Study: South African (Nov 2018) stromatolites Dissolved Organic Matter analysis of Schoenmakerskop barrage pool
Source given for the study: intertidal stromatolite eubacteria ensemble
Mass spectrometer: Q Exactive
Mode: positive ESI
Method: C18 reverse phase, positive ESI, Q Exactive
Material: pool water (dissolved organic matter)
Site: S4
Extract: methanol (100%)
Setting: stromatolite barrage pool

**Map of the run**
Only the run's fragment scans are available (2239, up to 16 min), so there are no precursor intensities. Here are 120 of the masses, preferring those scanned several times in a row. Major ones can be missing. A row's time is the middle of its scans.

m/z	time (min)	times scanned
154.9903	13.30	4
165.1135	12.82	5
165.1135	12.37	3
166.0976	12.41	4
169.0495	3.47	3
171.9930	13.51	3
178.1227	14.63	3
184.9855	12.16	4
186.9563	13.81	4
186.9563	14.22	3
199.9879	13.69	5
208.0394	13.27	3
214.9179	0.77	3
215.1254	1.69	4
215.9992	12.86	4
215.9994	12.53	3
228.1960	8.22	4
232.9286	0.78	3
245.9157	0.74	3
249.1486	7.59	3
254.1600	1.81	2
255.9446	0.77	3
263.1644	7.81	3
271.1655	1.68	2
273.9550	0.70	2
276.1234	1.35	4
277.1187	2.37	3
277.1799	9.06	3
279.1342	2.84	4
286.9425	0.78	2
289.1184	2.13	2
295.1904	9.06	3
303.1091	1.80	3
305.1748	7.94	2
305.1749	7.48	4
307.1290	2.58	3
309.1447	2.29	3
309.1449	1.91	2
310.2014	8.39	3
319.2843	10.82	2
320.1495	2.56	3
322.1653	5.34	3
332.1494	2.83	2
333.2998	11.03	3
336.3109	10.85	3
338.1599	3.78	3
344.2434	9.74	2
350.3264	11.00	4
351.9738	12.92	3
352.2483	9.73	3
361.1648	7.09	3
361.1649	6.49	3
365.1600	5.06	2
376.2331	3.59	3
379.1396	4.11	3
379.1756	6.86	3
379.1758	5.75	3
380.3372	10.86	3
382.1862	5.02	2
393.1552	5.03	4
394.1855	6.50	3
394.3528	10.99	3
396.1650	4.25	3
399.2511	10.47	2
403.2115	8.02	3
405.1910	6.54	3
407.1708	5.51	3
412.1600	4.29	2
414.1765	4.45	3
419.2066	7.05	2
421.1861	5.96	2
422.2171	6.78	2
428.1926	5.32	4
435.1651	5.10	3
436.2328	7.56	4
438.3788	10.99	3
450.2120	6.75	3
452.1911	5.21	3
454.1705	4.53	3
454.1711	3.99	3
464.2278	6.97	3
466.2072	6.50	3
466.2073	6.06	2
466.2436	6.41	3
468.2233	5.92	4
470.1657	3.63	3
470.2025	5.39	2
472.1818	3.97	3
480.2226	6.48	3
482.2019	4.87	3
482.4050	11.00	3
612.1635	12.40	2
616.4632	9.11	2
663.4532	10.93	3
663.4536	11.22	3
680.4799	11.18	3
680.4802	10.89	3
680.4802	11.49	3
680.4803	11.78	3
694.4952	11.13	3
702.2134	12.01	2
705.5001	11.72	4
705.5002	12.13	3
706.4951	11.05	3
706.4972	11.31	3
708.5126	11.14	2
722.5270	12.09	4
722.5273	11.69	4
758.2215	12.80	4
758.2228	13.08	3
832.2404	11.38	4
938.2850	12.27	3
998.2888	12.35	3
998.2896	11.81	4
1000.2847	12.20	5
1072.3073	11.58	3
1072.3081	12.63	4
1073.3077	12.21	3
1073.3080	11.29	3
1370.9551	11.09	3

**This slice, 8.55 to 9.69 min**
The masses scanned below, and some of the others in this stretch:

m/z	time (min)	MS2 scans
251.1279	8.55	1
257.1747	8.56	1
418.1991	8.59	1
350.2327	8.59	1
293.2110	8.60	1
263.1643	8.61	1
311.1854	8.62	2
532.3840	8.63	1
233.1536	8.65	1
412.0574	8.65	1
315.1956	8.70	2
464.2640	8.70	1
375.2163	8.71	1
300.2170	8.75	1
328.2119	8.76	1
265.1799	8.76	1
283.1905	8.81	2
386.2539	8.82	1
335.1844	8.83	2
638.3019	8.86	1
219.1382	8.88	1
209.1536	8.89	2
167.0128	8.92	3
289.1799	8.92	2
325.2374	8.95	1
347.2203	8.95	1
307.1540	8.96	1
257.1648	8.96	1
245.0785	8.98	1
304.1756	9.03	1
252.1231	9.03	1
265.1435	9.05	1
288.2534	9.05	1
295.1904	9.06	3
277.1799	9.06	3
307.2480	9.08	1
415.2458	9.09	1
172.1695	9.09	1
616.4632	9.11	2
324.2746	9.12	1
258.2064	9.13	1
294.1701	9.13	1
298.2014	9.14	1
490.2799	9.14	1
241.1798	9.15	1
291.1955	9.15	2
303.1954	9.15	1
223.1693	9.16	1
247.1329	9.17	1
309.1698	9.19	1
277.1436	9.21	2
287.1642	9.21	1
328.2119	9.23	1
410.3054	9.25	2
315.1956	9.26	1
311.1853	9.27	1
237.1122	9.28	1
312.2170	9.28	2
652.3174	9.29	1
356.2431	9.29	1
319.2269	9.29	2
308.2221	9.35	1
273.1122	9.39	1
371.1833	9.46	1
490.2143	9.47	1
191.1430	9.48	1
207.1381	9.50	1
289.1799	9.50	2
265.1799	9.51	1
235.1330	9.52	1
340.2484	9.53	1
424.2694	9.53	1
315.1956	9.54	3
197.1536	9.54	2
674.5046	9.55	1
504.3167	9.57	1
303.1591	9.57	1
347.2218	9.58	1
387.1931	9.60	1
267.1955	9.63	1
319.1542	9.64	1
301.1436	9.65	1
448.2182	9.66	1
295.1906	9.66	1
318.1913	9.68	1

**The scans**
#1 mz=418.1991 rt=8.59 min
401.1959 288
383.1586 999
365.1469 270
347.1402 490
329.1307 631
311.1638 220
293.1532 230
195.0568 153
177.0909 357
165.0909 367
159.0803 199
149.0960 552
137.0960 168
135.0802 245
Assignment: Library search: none. Formula: undetermined. Fragments with one fitting formula: 165.0909 C10H13O2+, 149.0960 C10H13O+, 137.0960 C9H13O+, 135.0802 C9H11O+.

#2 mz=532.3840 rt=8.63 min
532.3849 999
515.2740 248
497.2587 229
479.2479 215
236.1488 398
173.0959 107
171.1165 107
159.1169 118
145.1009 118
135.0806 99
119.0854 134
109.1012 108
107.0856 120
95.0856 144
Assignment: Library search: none. Formula: undetermined. Fragments with one fitting formula: 171.1165 C13H15+, 159.1169 C12H15+, 145.1009 C11H13+, 135.0806 C9H11O+, 119.0854 C9H11+, 109.1012 C8H13+, 107.0856 C8H11+, 95.0856 C7H11+.

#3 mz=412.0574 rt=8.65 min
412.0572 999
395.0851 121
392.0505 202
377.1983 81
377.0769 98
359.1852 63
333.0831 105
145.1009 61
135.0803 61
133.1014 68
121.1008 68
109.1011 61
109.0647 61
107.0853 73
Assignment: Ion formula C17H13F3N3O4S+; adduct and structure open. This scan alone may not settle the call.

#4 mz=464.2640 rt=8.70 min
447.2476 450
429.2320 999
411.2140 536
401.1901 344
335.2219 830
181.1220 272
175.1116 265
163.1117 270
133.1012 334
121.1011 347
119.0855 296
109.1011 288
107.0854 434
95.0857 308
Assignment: Ion C25H38NO7+, likely [M+NH4]+ of C25H34O7; structure open. (p = 0.93).
Fragment ions: m/z 335.2219 C20H31O4+ loss of C5H7NO3; m/z 181.1220 C11H17O2+; m/z 175.1116 C12H15O+; m/z 163.1117 C11H15O+; m/z 133.1012 C10H13+; m/z 121.1011 C9H13+; m/z 119.0855 C9H11+; m/z 109.1011 C8H13+; m/z 107.0854 C8H11+; m/z 95.0857 C7H11+

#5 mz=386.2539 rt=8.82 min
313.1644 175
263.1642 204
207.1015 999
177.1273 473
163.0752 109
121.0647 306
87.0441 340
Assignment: Likely Cc1cc(CCC(=O)OCCOCCOCCO)cc(C(C)(C)C)c1O (C20H32O6, [M+NH4]+). (p = 0.80). Class: Benzene and substituted derivatives.
Fragment ions: m/z 313.1644 C16H25O6+ from *c1cc(CCC(=O)OCCOCCOCCO)cc(C)c1O; m/z 207.1015 C12H15O3+; m/z 177.1273 C12H17O+ from *Cc1cc(C)c(O)c(C(C)(C)C)c1; m/z 163.0752 C10H11O2+; m/z 121.0647 C8H9O+; m/z 87.0441 C4H7O2+
Chance of each structure for C20H32O6 [M+NH4]+: 0.80 Cc1cc(CCC(=O)OCCOCCOCCO)cc(C(C)(C)C)c1O; 0.20 not listed

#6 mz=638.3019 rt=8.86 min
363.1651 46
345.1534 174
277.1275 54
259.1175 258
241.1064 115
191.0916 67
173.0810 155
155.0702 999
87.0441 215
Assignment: Likely CC(O)CC(=O)OC(C)CC(=O)OC(C)CC(=O)OC(C)CC(=O)OC(C)CC(=O)OC(C)CC(=O)OC(C)CC(=O)O (C28H44O15, [M+NH4]+). (p = 0.75). Class: Carboxylic acids and derivatives.
Fragment ions: m/z 363.1651 C16H27O9+; m/z 345.1534 C16H25O8+; m/z 277.1275 C12H21O7+; m/z 259.1175 C12H19O6+; m/z 241.1064 C12H17O5+; m/z 191.0916 C8H15O5+; m/z 173.0810 C8H13O4+; m/z 155.0702 C8H11O3+; m/z 87.0441 C4H7O2+
Chance of each structure for C28H44O15 [M+NH4]+: 0.75 CC(O)CC(=O)OC(C)CC(=O)OC(C)CC(=O)OC(C)CC(=O)OC(C)CC(=O)OC(C)CC(=O)OC(C)CC(=O)O; 0.25 not listed

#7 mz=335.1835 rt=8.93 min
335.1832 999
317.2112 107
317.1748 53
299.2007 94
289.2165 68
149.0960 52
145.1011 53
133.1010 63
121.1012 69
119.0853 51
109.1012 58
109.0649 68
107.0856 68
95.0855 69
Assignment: Ion C17H28NaO5+, likely [M+Na]+ of C17H28O5; structure open. This ion alone may not settle the call. (p = 0.88).
Fragment ions: m/z 335.1832 C17H28NaO5+ (precursor); m/z 149.0960 C10H13O+ loss of C7H15NaO4; m/z 145.1011 C11H13+; m/z 133.1010 C10H13+; m/z 121.1012 C9H13+; m/z 119.0853 C9H11+; m/z 109.1012 C8H13+; m/z 109.0649 C7H9O+; m/z 107.0856 C8H11+; m/z 95.0855 C7H11+

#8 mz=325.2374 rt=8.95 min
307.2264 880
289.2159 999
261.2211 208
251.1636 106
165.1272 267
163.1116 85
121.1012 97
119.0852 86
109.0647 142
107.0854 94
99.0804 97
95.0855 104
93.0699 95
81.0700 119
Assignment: Ion C19H33O4+, likely [M+H]+ of C19H32O4; structure open. (p = 0.94).
Fragment ions: m/z 307.2264 C19H31O3+ loss of H2O; m/z 289.2159 C19H29O2+ loss of 2 H2O; m/z 261.2211 C18H29O+ loss of CH2O2 + H2O; m/z 251.1636 C15H23O3+ loss of C4H10O; m/z 165.1272 C11H17O+ loss of C8H16O3; m/z 163.1116 C11H15O+ loss of C8H18O3; m/z 121.1012 C9H13+; m/z 119.0852 C9H11+; m/z 109.0647 C7H9O+; m/z 107.0854 C8H11+; m/z 99.0804 C6H11O+; m/z 95.0855 C7H11+; m/z 93.0699 C7H9+; m/z 81.0700 C6H9+

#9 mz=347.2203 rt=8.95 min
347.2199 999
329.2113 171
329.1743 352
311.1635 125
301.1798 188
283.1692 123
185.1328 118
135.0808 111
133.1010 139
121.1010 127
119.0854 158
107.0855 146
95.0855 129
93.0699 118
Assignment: Comes out with scan 8, and together they fit one molecule, C19H32O4, as [M+H]+ there and [M+Na]+ here. That would make the ion C19H32NaO4+.
Fragment ions: m/z 347.2199 C19H32NaO4+ (precursor); m/z 185.1328 C14H17+; m/z 135.0808 C9H11O+; m/z 133.1010 C10H13+; m/z 121.1010 C9H13+; m/z 119.0854 C9H11+; m/z 107.0855 C8H11+; m/z 95.0855 C7H11+; m/z 93.0699 C7H9+

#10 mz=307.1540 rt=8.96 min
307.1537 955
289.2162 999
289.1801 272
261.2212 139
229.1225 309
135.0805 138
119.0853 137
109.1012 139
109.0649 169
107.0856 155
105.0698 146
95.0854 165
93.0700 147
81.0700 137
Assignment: Ion C17H23O5+, likely [M+H]+ of C17H22O5; structure open. (p = 0.78).
Fragment ions: m/z 307.1537 C17H23O5+ (precursor); m/z 229.1225 C15H17O2+ loss of C2H6O3; m/z 135.0805 C9H11O+ loss of C8H12O4; m/z 119.0853 C9H11+ loss of C8H12O5; m/z 109.1012 C8H13+ loss of C9H10O5; m/z 109.0649 C7H9O+ loss of C10H14O4; m/z 107.0856 C8H11+; m/z 105.0698 C8H9+; m/z 95.0854 C7H11+; m/z 93.0700 C7H9+; m/z 81.0700 C6H9+

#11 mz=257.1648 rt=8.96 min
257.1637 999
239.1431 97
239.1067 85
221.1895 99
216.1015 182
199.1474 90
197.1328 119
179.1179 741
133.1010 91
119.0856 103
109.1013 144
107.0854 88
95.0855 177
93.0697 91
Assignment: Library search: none. Tentative formulas, best first: C16H21N2O+ 0.52. Top candidate: [M+H]+ of C16H20N2O. Under C16H21N2O+: assigned ions: 199.1474 C15H19+, 197.1328 C15H17+, 179.1179 C10H15N2O+, 133.1010 C10H13+, 119.0856 C9H11+, 109.1013 C8H13+, 107.0854 C8H11+, 95.0855 C7H11+, 93.0697 C7H9+. Losses from the precursor: C6H6 to 179.1179.

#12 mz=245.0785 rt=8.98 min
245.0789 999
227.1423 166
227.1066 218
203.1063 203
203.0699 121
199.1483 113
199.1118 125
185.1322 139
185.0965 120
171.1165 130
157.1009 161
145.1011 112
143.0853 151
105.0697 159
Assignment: Best ion formula, uncertain: C12H14NaO4+. (p = 0.85).
Fragment ions: m/z 245.0789 C12H14NaO4+ (precursor); m/z 203.0699 C12H11O3+; m/z 143.0853 C11H11+ loss of CH3NaO4; m/z 105.0697 C8H9+ loss of C4H5NaO4

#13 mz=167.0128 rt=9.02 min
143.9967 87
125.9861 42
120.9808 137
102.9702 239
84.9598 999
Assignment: Likely inorganic or metal-containing ion. (p = 0.80)

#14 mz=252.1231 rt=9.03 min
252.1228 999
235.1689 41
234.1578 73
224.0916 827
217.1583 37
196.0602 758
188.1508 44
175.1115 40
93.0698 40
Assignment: Likely CCOC(=O)c1cc(C(=O)OCC)c(C)nc1C (C13H17NO4, [M+H]+). (p = 0.70). Class: Pyridines and derivatives.
Fragment ions: m/z 252.1228 C13H18NO4+ (precursor); m/z 224.0916 C11H14NO4+ loss of C2H4; m/z 196.0602 C9H10NO4+ loss of C4H8; m/z 175.1115 C12H15O+ loss of CH3NO3; m/z 93.0698 C7H9+ loss of C6H9NO4
Chance of each structure for C13H17NO4 [M+H]+: 0.70 CCOC(=O)c1cc(C(=O)OCC)c(C)nc1C; 0.08 diethyl 2-ethylpyridine-3,5-dicarboxylate, CCOC(=O)c1cnc(CC)c(C(=O)OCC)c1; 0.22 not listed

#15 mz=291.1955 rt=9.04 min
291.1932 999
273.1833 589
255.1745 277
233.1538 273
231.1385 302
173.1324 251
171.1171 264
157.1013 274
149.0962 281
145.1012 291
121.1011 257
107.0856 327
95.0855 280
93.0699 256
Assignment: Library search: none. Formula: undetermined. Losses from the precursor: 2 H2O to 255.1745. Fragments with one fitting formula: 173.1324 C13H17+, 171.1171 C13H15+, 157.1013 C12H13+, 149.0962 C10H13O+, 145.1012 C11H13+, 121.1011 C9H13+, 107.0856 C8H11+, 95.0855 C7H11+, 93.0699 C7H9+.

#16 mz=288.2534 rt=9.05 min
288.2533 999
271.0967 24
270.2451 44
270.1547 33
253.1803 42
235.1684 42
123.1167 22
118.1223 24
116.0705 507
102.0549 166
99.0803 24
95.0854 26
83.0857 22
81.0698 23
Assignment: Tentatively 2-(dodecylamino)-3-hydroxybutanoic acid, CCCCCCCCCCCCNC(C(=O)O)C(C)O or a related isomer (C16H33NO3, [M+H]+). (p = 0.54).
Fragment ions: m/z 288.2533 C16H34NO3+ (precursor); m/z 123.1167 C9H15+; m/z 118.1223 C6H16NO+ loss of C10H18O2; m/z 116.0705 C5H10NO2+ loss of C11H24O; m/z 102.0549 C4H8NO2+ loss of C12H26O; m/z 99.0803 C6H11O+ loss of C10H23NO2; m/z 95.0854 C7H11+; m/z 83.0857 C6H11+; m/z 81.0698 C6H9+

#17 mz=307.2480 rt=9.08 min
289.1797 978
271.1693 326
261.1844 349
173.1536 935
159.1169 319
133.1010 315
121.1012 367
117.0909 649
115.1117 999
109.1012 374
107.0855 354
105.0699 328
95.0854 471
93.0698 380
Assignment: Ion C16H35O5+, likely [M+H]+ of C16H34O5; structure open. (p = 0.97). Class: Organooxygen compounds.
Fragment ions: m/z 173.1536 C10H21O2+ loss of C6H14O3; m/z 159.1169 C12H15+; m/z 133.1010 C10H13+; m/z 121.1012 C9H13+; m/z 117.0909 C6H13O2+ loss of C10H22O3; m/z 115.1117 C7H15O+ loss of C9H20O4; m/z 109.1012 C8H13+; m/z 107.0855 C8H11+; m/z 105.0699 C8H9+; m/z 95.0854 C7H11+; m/z 93.0698 C7H9+
Chance of each structure for C16H34O5 [M+H]+: 0.09 CCCCOCC(C)OCC(C)OCC(C)OCC(C)O; 0.03 2-[2-[2-(2-butoxypropoxy)propoxy]propoxy]propan-1-ol, CCCCOC(C)COC(C)COC(C)COC(C)CO; 0.88 not listed

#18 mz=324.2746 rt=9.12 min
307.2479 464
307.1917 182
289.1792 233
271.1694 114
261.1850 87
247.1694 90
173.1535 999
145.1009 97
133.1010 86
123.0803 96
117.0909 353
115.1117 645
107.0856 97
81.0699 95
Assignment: Comes out with scan 17, and together they fit one molecule, C16H34O5, as [M+H]+ there and [M+NH4]+ here. So this ion is probably C16H38NO5+.
Fragment ions: m/z 307.2479 C16H35O5+ loss of NH3; m/z 173.1535 C10H21O2+; m/z 145.1009 C11H13+; m/z 133.1010 C10H13+; m/z 123.0803 C8H11O+; m/z 117.0909 C6H13O2+; m/z 115.1117 C7H15O+; m/z 107.0856 C8H11+; m/z 81.0699 C6H9+
Chance of each structure for C16H34O5 [M+NH4]+: 0.09 CCCCOCC(C)OCC(C)OCC(C)OCC(C)O; 0.08 3-[3-[3-(3-butoxypropoxy)propoxy]propoxy]propan-1-ol, CCCCOCCCOCCCOCCCOCCCO; 0.83 not listed

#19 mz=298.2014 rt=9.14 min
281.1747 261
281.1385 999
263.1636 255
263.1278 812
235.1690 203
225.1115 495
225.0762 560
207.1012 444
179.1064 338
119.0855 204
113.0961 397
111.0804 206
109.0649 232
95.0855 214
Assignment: Ion C16H28NO4+, likely [M+NH4]+ of C16H24O4; structure open. (p = 0.86).
Fragment ions: m/z 281.1747 C16H25O4+ loss of NH3; m/z 263.1636 C16H23O3+ loss of H2O + NH3; m/z 235.1690 C15H23O2+ loss of CH5NO2; m/z 225.1115 C12H17O4+ loss of C4H11N; m/z 179.1064 C11H15O2+ loss of C5H13NO2; m/z 119.0855 C9H11+ loss of C7H17NO4; m/z 113.0961 C7H13O+ loss of C9H15NO3; m/z 111.0804 C7H11O+ loss of C9H17NO3; m/z 109.0649 C7H9O+ loss of C9H19NO3; m/z 95.0855 C7H11+

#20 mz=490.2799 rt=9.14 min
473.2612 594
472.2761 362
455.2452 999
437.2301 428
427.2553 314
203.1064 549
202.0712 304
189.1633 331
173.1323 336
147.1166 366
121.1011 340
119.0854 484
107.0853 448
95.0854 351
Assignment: Best ion formula, uncertain: C27H40NO7+. (p = 0.82).
Fragment ions: m/z 427.2553 C22H37NO7+•; m/z 203.1064 C13H15O2+; m/z 202.0712 C8H12NO5+; m/z 189.1633 C14H21+; m/z 173.1323 C13H17+; m/z 147.1166 C11H15+; m/z 121.1011 C9H13+; m/z 119.0854 C9H11+; m/z 107.0853 C8H11+; m/z 95.0854 C7H11+

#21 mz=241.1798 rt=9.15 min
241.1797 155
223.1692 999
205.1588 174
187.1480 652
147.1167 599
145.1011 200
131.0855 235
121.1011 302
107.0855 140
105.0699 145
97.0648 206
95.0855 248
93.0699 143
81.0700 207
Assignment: Tentatively the lipid FA 14:2;O (C14H24O3, [M+H]+). (p = 0.51).
Fragment ions: m/z 241.1797 C14H25O3+ (precursor); m/z 223.1692 C14H23O2+ loss of H2O; m/z 205.1588 C14H21O+ loss of 2 H2O; m/z 187.1480 C14H19+ loss of 3 H2O; m/z 147.1167 C11H15+; m/z 145.1011 C11H13+; m/z 131.0855 C10H11+; m/z 121.1011 C9H13+ loss of C5H12O3; m/z 107.0855 C8H11+ loss of C6H14O3; m/z 105.0699 C8H9+; m/z 97.0648 C6H9O+ loss of C8H16O2; m/z 95.0855 C7H11+ loss of C7H14O3; m/z 93.0699 C7H9+ loss of C7H16O3; m/z 81.0700 C6H9+ loss of C8H16O3

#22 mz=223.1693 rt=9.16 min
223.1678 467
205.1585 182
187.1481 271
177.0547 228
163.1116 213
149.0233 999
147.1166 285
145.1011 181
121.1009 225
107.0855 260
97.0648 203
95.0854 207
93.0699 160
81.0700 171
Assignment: Appears at about the same time as scan 21, and the two masses fit one molecule, C14H24O3, as [M+H]+ there and [M+H-H2O]+ here. So this ion is probably C14H23O2+.
Fragment ions: m/z 223.1678 C14H23O2+ (precursor); m/z 205.1585 C14H21O+ loss of H2O; m/z 187.1481 C14H19+ loss of 2 H2O; m/z 163.1116 C11H15O+ loss of C3H8O; m/z 147.1166 C11H15+ loss of C3H8O2; m/z 145.1011 C11H13+; m/z 121.1009 C9H13+ loss of C5H10O2; m/z 107.0855 C8H11+ loss of C6H12O2; m/z 97.0648 C6H9O+ loss of C8H14O; m/z 95.0854 C7H11+ loss of C7H12O2; m/z 93.0699 C7H9+ loss of C7H14O2; m/z 81.0700 C6H9+ loss of C8H14O2

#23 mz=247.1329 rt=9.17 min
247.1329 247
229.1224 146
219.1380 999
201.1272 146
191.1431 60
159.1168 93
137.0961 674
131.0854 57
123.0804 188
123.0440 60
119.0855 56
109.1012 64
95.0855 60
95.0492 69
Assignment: Level 3: related to the [M+H]+ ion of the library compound, CC(C(=O)O)=C1CCC2(C)CCC(=O)C(C)C2C1=O, with -H2O (-18.0106 Da). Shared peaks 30, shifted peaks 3. That gives C15H19O3+. The link is tentative.
Fragment ions: m/z 247.1329 C15H19O3+ (precursor); m/z 229.1224 C15H17O2+ loss of H2O; m/z 219.1380 C14H19O2+ loss of CO; m/z 201.1272 C14H17O+ loss of CH2O2; m/z 191.1431 C13H19O+ loss of C2O2; m/z 159.1168 C12H15+ loss of C3H4O3; m/z 137.0961 C9H13O+ loss of C6H6O2; m/z 131.0854 C10H11+ loss of C5H8O3; m/z 123.0804 C8H11O+ loss of C7H8O2; m/z 119.0855 C9H11+ loss of C6H8O3; m/z 95.0855 C7H11+ loss of C8H8O3

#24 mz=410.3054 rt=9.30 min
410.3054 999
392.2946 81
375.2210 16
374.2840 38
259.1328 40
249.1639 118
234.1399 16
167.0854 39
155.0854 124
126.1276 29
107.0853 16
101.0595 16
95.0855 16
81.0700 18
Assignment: Ion formula C27H40NO2+; adduct and structure open. (p = 1.00). Class: Steroids and steroid derivatives.
Fragment ions: m/z 410.3054 C27H40NO2+ (precursor); m/z 392.2946 C27H38NO+ loss of H2O; m/z 374.2840 C27H36N+ loss of 2 H2O; m/z 249.1639 C19H21+ loss of C8H19NO2; m/z 234.1399 C18H18+•; m/z 167.0854 C13H11+; m/z 155.0854 C12H11+; m/z 126.1276 C8H16N+; m/z 107.0853 C8H11+; m/z 101.0595 C5H9O2+; m/z 95.0855 C7H11+; m/z 81.0700 C6H9+

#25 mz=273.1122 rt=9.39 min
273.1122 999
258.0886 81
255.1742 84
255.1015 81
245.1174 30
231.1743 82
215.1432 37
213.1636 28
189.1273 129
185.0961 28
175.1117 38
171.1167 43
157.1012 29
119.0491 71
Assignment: Ion formula C16H17O4+; adduct and structure open. (p = 0.98).
Fragment ions: m/z 273.1122 C16H17O4+ (precursor); m/z 258.0886 C15H14O4+•; m/z 255.1015 C16H15O3+ loss of H2O; m/z 245.1174 C15H17O3+ loss of CO; m/z 189.1273 C13H17O+ loss of C3O3; m/z 185.0961 C13H13O+ loss of C3H4O3; m/z 175.1117 C12H15O+ loss of C4H2O3; m/z 171.1167 C13H15+ loss of C3H2O4; m/z 157.1012 C12H13+ loss of C4H4O4; m/z 119.0491 C8H7O+ loss of C8H10O3

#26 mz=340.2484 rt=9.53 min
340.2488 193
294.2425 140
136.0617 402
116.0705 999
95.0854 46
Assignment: Ion C19H34NO4+, likely [M+H]+ of C19H33NO4; structure open. (p = 0.98). Class: Carboxylic acids and derivatives.
Fragment ions: m/z 340.2488 C19H34NO4+ (precursor); m/z 294.2425 C18H32NO2+ loss of CH2O2; m/z 116.0705 C5H10NO2+; m/z 95.0854 C7H11+

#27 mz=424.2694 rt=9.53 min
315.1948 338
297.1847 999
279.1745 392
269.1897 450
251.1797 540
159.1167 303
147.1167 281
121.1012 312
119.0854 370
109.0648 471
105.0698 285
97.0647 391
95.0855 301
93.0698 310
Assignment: Ion C23H38NO6+, likely [M+NH4]+ of C23H34O6; structure open. (p = 0.97).
Fragment ions: m/z 315.1948 C20H27O3+; m/z 297.1847 C20H25O2+; m/z 279.1745 C20H23O+; m/z 159.1167 C12H15+; m/z 147.1167 C11H15+; m/z 121.1012 C9H13+; m/z 119.0854 C9H11+; m/z 109.0648 C7H9O+; m/z 105.0698 C8H9+; m/z 97.0647 C6H9O+; m/z 95.0855 C7H11+; m/z 93.0698 C7H9+

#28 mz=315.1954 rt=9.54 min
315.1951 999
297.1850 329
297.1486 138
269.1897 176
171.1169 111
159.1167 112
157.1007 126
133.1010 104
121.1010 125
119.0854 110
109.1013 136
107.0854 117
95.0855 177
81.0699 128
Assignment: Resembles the [M+H-2H2O]+ spectrum of 7-hydroxy-10-(hydroxymethyl)-4,8,11,15-tetramethylbicyclo[11.2.0]pentadeca-4,8,14-trien-6-one (CC1=CC(=O)C(O)C(C)=CC(CO)C(C)CC2C=C(C)C2CC1, m/z 283.2056); the precursor differs by +O2. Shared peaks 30, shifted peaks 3. That gives C20H27O3+. The scaffold is a hypothesis.
Fragment ions: m/z 315.1951 C20H27O3+ (precursor); m/z 297.1850 C20H25O2+ loss of H2O; m/z 171.1169 C13H15+ loss of C7H12O3; m/z 159.1167 C12H15+ loss of C8H12O3; m/z 157.1007 C12H13+ loss of C8H14O3; m/z 133.1010 C10H13+ loss of C10H14O3; m/z 121.1010 C9H13+ loss of C11H14O3; m/z 119.0854 C9H11+ loss of C11H16O3; m/z 109.1013 C8H13+; m/z 107.0854 C8H11+; m/z 95.0855 C7H11+; m/z 81.0699 C6H9+

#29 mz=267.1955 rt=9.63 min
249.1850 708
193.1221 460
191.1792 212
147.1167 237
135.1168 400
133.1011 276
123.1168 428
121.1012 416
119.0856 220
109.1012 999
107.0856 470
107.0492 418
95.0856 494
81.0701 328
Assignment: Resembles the [M+H]+ spectrum of b-Caryophyllene oxide (C=C1CCC2OC2(C)CCC2C1CC2(C)C, m/z 221.1900); the precursor differs by +CH2O2. (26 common, 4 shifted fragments) Likely C16H26O3, observed as [M+H]+. Treat the relationship as a lead only.
Fragment ions: m/z 249.1850 C16H25O2+ loss of H2O; m/z 193.1221 C12H17O2+ loss of C4H10O; m/z 147.1167 C11H15+ loss of C5H12O3; m/z 135.1168 C10H15+ loss of C6H12O3; m/z 133.1011 C10H13+ loss of C6H14O3; m/z 123.1168 C9H15+ loss of C7H12O3; m/z 121.1012 C9H13+ loss of C7H14O3; m/z 119.0856 C9H11+ loss of C7H16O3; m/z 109.1012 C8H13+ loss of C8H14O3; m/z 107.0856 C8H11+ loss of C8H16O3; m/z 95.0856 C7H11+ loss of C9H16O3; m/z 81.0701 C6H9+ loss of C10H18O3

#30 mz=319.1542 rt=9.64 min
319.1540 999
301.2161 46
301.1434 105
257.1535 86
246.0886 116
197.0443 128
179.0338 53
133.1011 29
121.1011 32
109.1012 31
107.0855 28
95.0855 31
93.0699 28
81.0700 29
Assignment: Ion formula C18H23O5+; adduct and structure open. (p = 0.95).
Fragment ions: m/z 319.1540 C18H23O5+ (precursor); m/z 301.1434 C18H21O4+ loss of H2O; m/z 257.1535 C17H21O2+ loss of CH2O3; m/z 246.0886 C14H14O4+•; m/z 197.0443 C9H9O5+ loss of C9H14; m/z 179.0338 C9H7O4+ loss of C9H16O; m/z 133.1011 C10H13+ loss of C8H10O5; m/z 121.1011 C9H13+ loss of C9H10O5; m/z 109.1012 C8H13+; m/z 107.0855 C8H11+; m/z 95.0855 C7H11+; m/z 93.0699 C7H9+; m/z 81.0700 C6H9+

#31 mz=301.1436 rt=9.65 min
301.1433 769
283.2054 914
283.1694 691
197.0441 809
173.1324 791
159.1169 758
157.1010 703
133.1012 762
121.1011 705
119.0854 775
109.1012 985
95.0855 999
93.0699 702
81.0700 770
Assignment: Ion formula C18H21O4+; adduct and structure open. (p = 0.90).
Fragment ions: m/z 301.1433 C18H21O4+ (precursor); m/z 173.1324 C13H17+ loss of C5H4O4; m/z 159.1169 C12H15+ loss of C6H6O4; m/z 157.1010 C12H13+ loss of C6H8O4; m/z 133.1012 C10H13+ loss of C8H8O4; m/z 121.1011 C9H13+ loss of C9H8O4; m/z 119.0854 C9H11+ loss of C9H10O4; m/z 109.1012 C8H13+ loss of C10H8O4; m/z 95.0855 C7H11+; m/z 93.0699 C7H9+; m/z 81.0700 C6H9+

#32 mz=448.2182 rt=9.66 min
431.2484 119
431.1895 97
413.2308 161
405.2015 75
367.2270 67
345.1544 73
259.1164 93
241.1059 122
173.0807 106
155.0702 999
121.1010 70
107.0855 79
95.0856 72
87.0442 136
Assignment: Ion C20H34NO10+, likely [M+NH4]+ of C20H30O10; structure open. (p = 0.93).
Fragment ions: m/z 345.1544 C16H25O8+ loss of C4H9NO2; m/z 173.0807 C8H13O4+; m/z 155.0702 C8H11O3+; m/z 121.1010 C9H13+; m/z 107.0855 C8H11+; m/z 95.0856 C7H11+; m/z 87.0442 C4H7O2+
Chance of each structure for C20H30O10 [M+NH4]+: 0.47 CC1CC(=O)OC(C)CC(=O)OC(C)CC(=O)OC(C)CC(=O)OC(C)CC(=O)O1; 0.53 not listed

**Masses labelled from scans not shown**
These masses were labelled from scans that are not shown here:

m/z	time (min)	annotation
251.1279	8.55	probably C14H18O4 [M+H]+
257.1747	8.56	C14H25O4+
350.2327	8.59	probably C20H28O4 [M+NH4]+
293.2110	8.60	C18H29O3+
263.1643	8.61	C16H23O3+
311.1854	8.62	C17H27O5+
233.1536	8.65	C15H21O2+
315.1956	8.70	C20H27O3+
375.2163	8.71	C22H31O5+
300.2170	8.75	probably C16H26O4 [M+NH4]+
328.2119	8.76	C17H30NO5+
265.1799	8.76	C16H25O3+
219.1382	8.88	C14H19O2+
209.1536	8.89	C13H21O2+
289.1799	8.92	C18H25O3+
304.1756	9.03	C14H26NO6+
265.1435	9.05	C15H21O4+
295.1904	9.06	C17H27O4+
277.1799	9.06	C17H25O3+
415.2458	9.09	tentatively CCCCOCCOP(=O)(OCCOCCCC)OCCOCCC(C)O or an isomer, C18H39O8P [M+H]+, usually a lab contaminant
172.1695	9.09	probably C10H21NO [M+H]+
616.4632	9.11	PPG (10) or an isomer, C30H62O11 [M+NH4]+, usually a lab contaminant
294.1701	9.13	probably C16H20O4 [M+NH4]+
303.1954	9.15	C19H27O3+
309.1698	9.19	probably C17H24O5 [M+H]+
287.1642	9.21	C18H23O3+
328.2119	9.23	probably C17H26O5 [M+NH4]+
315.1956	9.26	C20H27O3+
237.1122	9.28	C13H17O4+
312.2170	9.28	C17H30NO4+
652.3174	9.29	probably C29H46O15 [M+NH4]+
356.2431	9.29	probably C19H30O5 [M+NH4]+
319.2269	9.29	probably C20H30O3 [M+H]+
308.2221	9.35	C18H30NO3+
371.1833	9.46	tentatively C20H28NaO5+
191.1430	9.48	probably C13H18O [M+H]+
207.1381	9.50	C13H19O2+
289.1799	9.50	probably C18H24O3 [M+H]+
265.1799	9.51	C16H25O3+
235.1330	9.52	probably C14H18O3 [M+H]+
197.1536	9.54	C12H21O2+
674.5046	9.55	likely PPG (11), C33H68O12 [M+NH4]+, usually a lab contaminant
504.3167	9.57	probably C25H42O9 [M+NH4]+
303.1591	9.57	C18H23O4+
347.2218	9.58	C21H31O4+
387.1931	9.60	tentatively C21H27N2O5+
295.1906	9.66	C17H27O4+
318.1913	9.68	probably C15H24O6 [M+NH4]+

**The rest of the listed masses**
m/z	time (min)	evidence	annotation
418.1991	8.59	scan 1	not assigned
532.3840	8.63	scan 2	not assigned
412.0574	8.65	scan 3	probably C17H13F3N3O4S+
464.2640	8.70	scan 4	probably C25H34O7 [M+NH4]+
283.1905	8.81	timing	probably [M+H]+ of the molecule that gives 300.2170 (C16H26O4)
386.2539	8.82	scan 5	likely Cc1cc(CCC(=O)OCCOCCOCCO)cc(C(C)(C)C)c1O, C20H32O6 [M+NH4]+, usually a lab contaminant
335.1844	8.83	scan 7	probably C17H28O5 [M+Na]+
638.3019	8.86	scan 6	likely CC(O)CC(=O)OC(C)CC(=O)OC(C)CC(=O)OC(C)CC(=O)OC(C)CC(=O)OC(C)CC(=O)OC(C)CC(=O)O, C28H44O15 [M+NH4]+, usually a lab contaminant
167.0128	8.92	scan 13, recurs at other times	probably an inorganic or metal-containing ion (perhaps background, or a peak's tail)
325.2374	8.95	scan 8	probably C19H32O4 [M+H]+
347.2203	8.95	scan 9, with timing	probably [M+Na]+ of the molecule that gives 325.2374 (C19H32O4)
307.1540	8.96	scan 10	probably C17H22O5 [M+H]+
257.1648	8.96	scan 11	not assigned
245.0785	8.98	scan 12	tentatively C12H14NaO4+
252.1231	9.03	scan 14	likely CCOC(=O)c1cc(C(=O)OCC)c(C)nc1C, C13H17NO4 [M+H]+
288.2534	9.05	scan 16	tentatively 2-(dodecylamino)-3-hydroxybutanoic acid or an isomer, C16H33NO3 [M+H]+
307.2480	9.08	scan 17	probably C16H34O5 [M+H]+
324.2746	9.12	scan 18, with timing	probably [M+NH4]+ of the molecule that gives 307.2480 (C16H34O5)
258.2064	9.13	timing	probably [M+NH4]+ of the molecule that gives 241.1798 (tentatively FA 14:2;O)
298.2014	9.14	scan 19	probably C16H24O4 [M+NH4]+
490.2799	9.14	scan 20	tentatively C27H40NO7+
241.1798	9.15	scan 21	tentatively FA 14:2;O, C14H24O3 [M+H]+
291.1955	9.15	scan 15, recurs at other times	not assigned (perhaps background, or a peak's tail)
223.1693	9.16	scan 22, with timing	probably [M+H-H2O]+ of the molecule that gives 241.1798 (tentatively FA 14:2;O)
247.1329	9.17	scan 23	C15H19O3+
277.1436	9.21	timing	probably [M+H]+ of the molecule that gives 294.1701 (C16H20O4)
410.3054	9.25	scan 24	C27H40NO2+
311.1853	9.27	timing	probably [M+H]+ of the molecule that gives 328.2119 (C17H26O5)
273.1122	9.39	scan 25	C16H17O4+
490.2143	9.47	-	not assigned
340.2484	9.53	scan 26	probably C19H33NO4 [M+H]+
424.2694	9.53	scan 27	probably C23H34O6 [M+NH4]+
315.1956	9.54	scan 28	C20H27O3+
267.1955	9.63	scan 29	probably C16H26O3 [M+H]+
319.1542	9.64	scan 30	C18H23O5+
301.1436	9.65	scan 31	C18H21O4+
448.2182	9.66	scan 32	probably C20H30O10 [M+NH4]+

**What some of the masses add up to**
- At 8.75 min, 2 masses probably come from one molecule, C16H26O4: 300.2170 [M+NH4]+ and 283.1905 [M+H]+.
- At 8.95 min, 2 masses probably come from one molecule, C19H32O4: 325.2374 [M+H]+ and 347.2203 [M+Na]+.
- At 9.08 min, 2 masses probably come from one molecule, C16H34O5: 307.2480 [M+H]+ and 324.2746 [M+NH4]+.
- At 9.13 min, 2 masses probably come from one molecule, C16H20O4: 294.1701 [M+NH4]+ and 277.1436 [M+H]+.
- At 9.15 min, 3 masses probably come from one molecule, tentatively FA 14:2;O (C14H24O3): 241.1798 [M+H]+, 258.2064 [M+NH4]+ and 223.1693 [M+H-H2O]+.
- At 9.23 min, 2 masses probably come from one molecule, C17H26O5: 328.2119 [M+NH4]+ and 311.1853 [M+H]+.